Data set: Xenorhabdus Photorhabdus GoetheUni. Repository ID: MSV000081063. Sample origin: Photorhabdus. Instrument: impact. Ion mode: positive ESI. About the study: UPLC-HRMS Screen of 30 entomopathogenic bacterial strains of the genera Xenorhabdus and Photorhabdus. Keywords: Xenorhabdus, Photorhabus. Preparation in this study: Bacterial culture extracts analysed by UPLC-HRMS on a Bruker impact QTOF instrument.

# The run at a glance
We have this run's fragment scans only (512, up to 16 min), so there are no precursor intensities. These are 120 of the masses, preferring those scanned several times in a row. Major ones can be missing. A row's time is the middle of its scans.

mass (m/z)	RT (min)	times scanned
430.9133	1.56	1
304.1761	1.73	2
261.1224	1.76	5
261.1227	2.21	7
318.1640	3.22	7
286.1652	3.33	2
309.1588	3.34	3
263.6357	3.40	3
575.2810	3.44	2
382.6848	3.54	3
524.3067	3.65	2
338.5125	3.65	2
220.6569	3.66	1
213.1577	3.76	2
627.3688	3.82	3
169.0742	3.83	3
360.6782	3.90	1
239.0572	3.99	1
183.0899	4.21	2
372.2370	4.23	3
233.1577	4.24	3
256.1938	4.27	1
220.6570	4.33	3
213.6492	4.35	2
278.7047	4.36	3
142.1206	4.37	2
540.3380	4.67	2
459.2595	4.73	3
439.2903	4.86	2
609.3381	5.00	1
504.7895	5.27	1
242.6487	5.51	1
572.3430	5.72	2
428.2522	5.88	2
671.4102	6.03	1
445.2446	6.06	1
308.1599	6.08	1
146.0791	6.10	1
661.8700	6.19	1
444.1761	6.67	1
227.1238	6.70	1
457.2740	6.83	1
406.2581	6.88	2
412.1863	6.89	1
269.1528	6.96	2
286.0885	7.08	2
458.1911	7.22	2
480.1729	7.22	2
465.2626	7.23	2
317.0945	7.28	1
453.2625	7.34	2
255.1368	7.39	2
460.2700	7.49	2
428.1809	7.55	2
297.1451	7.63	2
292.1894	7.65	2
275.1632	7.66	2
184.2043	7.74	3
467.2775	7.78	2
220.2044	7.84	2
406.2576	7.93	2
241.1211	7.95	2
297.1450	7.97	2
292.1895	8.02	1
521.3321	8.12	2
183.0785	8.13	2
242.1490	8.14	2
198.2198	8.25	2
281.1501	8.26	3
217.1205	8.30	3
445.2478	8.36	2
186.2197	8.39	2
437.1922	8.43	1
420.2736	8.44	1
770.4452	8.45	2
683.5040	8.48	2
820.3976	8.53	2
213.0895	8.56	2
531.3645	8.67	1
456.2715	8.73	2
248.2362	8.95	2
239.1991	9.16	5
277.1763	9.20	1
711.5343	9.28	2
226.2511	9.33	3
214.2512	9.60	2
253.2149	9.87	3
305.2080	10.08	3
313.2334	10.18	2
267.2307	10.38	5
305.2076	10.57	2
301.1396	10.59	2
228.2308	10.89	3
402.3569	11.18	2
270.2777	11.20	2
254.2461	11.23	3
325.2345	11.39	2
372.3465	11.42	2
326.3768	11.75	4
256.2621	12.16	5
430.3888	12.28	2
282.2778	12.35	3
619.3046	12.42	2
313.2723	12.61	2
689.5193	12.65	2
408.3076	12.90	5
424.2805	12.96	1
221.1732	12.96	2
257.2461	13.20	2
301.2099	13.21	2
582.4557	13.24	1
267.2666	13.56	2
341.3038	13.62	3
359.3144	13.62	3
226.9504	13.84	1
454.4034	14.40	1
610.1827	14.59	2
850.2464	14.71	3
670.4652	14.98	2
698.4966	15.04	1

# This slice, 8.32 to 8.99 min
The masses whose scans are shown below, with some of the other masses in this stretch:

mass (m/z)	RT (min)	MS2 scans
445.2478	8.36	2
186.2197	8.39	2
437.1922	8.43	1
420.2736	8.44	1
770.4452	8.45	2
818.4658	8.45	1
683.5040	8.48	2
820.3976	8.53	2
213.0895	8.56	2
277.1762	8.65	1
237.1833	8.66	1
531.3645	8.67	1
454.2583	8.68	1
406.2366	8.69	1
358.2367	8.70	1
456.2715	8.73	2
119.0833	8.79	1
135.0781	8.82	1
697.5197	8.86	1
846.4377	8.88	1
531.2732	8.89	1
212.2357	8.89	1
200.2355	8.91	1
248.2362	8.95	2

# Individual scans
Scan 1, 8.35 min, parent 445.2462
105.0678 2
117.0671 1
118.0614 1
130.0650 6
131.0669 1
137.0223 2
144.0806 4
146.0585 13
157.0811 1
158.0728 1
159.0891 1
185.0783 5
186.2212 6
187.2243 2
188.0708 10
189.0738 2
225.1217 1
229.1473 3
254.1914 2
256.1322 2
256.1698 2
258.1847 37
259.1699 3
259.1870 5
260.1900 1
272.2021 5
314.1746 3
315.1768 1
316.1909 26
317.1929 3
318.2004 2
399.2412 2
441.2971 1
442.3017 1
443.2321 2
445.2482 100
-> Tentative formulas, best first: C20H37N4O5S+, score 0.09.

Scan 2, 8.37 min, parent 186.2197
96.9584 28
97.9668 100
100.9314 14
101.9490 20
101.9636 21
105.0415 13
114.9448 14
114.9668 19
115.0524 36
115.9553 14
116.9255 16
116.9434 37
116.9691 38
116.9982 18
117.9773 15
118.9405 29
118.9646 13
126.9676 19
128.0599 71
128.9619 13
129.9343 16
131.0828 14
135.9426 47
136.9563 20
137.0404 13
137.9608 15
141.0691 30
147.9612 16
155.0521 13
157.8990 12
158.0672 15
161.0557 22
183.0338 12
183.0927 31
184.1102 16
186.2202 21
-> Tentative composition C12H28N+. A better scan would help confirm this. Some main peaks are unassigned, so the spectrum may be mixed.

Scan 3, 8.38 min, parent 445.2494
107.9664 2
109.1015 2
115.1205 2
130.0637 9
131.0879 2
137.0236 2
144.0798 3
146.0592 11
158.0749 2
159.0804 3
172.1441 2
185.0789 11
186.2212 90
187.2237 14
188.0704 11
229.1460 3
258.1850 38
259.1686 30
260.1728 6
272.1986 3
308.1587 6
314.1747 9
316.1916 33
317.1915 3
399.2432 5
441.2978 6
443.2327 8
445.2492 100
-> Tentative formulas, best first: C25H37N2O3S+, score 0.44.

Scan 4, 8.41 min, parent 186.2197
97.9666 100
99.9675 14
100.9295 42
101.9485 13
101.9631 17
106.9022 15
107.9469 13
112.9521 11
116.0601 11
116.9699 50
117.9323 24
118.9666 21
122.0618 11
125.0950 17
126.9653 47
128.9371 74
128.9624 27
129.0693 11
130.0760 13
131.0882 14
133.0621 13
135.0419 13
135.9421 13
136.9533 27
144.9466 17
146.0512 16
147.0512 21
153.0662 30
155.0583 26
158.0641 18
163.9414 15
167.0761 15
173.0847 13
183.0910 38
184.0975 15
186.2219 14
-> Tentative composition C12H28N+. A better scan would help confirm this. Some main peaks are unassigned, so the spectrum may be mixed.

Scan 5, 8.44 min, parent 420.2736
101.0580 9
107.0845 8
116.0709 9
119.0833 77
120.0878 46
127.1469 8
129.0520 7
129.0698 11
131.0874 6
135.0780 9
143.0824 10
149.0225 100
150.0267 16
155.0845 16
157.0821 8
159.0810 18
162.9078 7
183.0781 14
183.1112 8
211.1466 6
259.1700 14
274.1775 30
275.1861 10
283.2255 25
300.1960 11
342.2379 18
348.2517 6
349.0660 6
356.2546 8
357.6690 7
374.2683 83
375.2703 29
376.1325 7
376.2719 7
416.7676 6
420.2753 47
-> Precursor loses CH2O2 to 374.2683. Fragment formulas: 374.2683 C23H36NO3+, 149.0225 C8H5O3+. Tentative composition C24H38NO5+.

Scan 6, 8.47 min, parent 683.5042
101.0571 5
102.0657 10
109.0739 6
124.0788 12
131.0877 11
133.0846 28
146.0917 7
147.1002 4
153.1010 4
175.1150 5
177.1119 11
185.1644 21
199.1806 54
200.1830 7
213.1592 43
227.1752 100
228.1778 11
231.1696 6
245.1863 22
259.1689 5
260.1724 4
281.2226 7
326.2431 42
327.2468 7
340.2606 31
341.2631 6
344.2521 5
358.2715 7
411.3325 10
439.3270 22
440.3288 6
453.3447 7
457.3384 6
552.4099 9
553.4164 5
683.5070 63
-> C35H67N6O7+; most likely C35H66N6O7 as [M+H]+. No structure assigned.

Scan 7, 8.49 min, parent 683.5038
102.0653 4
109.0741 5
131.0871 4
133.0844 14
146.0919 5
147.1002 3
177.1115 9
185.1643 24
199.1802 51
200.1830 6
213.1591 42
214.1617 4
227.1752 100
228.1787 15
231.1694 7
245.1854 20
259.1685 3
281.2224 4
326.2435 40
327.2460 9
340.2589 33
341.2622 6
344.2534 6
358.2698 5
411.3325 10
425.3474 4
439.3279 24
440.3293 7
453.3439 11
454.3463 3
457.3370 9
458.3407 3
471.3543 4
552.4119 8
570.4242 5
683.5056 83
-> C35H67N6O7+; most likely C35H66N6O7 as [M+H]+. No structure assigned.

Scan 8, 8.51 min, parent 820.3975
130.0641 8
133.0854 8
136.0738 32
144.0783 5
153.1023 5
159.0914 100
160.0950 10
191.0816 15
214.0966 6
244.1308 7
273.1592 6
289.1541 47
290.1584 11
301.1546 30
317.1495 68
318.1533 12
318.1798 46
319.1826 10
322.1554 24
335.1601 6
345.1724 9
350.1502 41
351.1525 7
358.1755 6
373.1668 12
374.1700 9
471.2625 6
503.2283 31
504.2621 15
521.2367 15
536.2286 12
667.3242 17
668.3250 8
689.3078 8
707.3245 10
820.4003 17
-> Assigned product ions: 214.0966 C12H12N3O+, 159.0914 C10H11N2+, 136.0738 C8H10NO+, 130.0641 C9H8N+. C45H54N7O8+; most likely C45H53N7O8 as [M+H]+. No structure assigned.

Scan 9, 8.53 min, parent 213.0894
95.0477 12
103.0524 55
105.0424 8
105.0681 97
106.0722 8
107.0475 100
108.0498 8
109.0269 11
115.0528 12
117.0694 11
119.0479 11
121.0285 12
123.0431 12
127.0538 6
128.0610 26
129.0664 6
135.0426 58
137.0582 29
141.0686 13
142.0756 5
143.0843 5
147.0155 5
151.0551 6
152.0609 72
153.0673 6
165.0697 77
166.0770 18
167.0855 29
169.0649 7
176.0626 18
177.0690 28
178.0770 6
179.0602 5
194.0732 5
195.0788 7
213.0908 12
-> Assigned ions: 165.0697 C13H9+, 137.0582 C8H9O2+, 135.0426 C8H7O2+, 107.0475 C7H7O+, 105.0681 C8H9+, 103.0524 C8H7+. The ion is C14H13O2+.

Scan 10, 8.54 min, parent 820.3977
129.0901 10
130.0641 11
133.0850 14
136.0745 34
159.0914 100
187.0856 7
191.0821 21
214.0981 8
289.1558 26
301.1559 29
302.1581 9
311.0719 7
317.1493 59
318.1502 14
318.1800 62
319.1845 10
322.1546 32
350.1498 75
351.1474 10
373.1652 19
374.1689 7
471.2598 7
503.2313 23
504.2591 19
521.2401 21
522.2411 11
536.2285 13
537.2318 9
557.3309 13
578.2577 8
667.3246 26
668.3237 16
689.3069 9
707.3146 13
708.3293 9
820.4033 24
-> Peaks explained: 289.1558 C21H21O+, 159.0914 C10H11N2+, 136.0745 C8H10NO+. C45H54N7O8+; most likely C45H53N7O8 as [M+H]+. No structure assigned.

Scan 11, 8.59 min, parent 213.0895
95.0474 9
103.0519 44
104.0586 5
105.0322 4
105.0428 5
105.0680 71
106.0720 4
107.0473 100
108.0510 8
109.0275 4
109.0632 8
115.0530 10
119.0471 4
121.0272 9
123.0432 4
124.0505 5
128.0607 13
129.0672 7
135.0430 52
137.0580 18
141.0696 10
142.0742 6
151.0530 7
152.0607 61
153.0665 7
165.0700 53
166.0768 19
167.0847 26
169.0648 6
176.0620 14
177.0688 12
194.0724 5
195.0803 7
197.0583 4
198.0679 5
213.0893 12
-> The ion is C14H13O2+.

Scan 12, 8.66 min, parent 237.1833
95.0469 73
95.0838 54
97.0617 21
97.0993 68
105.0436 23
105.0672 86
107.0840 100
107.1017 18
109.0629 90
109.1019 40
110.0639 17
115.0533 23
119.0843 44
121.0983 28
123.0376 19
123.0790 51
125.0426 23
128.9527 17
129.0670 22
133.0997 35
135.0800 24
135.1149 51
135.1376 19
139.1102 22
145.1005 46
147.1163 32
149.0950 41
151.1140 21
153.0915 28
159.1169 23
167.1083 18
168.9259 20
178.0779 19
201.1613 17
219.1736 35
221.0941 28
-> Assigned product ions: 109.0629 C7H9O+, 107.0840 C8H11+, 105.0672 C8H9+, 97.0993 C7H13+, 95.0838 C7H11+, 95.0469 C6H7O+. The ion is C15H25O2+.

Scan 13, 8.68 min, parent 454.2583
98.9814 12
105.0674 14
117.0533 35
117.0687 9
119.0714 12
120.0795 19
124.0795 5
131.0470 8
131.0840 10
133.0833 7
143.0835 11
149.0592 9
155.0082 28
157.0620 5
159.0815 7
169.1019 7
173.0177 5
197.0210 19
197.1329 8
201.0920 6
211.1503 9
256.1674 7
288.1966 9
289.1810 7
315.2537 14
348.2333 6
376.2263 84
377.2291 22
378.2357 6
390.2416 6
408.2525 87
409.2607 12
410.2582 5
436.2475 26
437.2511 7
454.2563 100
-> Precursor loses H2O to 436.2475, CH2O2 to 408.2525. Small ions: 117.0533 C5H9O3+.

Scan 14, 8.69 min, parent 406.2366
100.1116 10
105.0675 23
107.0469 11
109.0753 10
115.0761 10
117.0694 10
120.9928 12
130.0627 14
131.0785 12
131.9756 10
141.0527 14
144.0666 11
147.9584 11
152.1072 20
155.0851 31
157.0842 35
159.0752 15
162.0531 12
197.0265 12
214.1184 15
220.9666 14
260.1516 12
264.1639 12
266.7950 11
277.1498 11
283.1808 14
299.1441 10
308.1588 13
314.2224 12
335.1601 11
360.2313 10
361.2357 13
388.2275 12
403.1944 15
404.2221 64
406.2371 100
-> Precursor loses H2O to 388.2275, CH2O2 to 360.2313. Small ions: 152.1072 C9H14NO+, 131.0785 C5H11N2O2+, 117.0694 C9H9+, 115.0761 C6H11O2+, 100.1116 C6H14N+. Tentative formulas, best first: C18H36N3O5S+, score 0.12.

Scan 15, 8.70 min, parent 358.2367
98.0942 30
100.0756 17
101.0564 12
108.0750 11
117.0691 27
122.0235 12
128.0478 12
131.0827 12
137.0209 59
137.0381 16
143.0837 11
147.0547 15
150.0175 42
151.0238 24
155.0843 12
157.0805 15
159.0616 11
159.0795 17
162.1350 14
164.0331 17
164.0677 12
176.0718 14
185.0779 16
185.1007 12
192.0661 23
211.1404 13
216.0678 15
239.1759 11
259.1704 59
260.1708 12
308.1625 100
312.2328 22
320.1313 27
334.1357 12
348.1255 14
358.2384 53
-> Precursor loses CH2O2 to 312.2328. The ion is C22H32NO3+. A better scan would help confirm this.

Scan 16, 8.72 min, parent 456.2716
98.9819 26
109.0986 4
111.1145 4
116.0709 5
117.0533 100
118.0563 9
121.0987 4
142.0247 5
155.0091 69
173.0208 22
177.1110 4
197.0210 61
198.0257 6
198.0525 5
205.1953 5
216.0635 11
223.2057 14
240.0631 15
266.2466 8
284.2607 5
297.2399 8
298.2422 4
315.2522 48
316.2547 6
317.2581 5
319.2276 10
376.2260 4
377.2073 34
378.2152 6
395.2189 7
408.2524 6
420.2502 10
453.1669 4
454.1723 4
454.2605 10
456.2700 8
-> Precursor loses C2H8NO4P to 315.2522. A weak lead: LPE 15:0;O, C20H42NO8P, [M+H]+.

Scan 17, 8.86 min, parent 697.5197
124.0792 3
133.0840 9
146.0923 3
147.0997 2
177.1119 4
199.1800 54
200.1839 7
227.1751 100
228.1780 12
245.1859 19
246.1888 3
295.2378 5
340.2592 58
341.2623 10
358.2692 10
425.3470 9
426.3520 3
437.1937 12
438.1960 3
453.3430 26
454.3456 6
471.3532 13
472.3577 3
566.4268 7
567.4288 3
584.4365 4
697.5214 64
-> C36H69N6O7+; most likely C36H68N6O7 as [M+H]+. No structure assigned. Likely class: Carboxylic acids and derivatives.
Structure candidates for C36H68N6O7 [M+H]+, most likely first: CC(C)CC(N)C(=O)NC(CC(C)C)C(=O)NC(CC(C)C)C(=O)NC(CC(C)C)C(=O)NC(CC(C)C)C(=O)NC(CC(C)C)C(=O)O, p=33%; not listed, p=67%

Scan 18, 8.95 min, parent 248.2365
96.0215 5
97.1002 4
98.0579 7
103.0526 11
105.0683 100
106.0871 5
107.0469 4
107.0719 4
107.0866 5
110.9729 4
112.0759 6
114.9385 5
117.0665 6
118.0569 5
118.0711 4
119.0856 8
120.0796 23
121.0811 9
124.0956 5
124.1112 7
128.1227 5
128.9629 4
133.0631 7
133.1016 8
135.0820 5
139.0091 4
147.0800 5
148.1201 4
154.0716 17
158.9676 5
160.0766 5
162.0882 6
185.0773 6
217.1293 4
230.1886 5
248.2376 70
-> Tentative composition C17H30N+.

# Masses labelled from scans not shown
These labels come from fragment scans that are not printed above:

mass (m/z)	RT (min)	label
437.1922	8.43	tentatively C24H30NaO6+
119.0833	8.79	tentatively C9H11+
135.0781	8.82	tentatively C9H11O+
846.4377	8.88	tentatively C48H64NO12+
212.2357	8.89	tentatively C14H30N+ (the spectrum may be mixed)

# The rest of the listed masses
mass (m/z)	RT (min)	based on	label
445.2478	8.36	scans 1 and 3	no label
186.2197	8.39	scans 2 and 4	tentatively C12H28N+ (the spectrum may be mixed)
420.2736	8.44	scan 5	tentatively C24H38NO5+
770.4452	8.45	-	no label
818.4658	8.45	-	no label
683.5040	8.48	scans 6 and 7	probably C35H66N6O7 [M+H]+
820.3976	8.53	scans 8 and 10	probably C45H53N7O8 [M+H]+
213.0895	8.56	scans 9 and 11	C14H13O2+
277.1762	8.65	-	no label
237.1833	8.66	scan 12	C15H25O2+
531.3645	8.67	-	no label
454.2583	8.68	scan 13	no label
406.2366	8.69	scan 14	no label
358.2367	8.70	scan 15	probably C22H32NO3+
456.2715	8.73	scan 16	tentatively LPE 15:0;O, C20H42NO8P [M+H]+
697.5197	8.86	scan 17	probably C36H68N6O7 [M+H]+
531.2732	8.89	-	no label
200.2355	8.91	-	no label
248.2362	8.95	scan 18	tentatively C17H30N+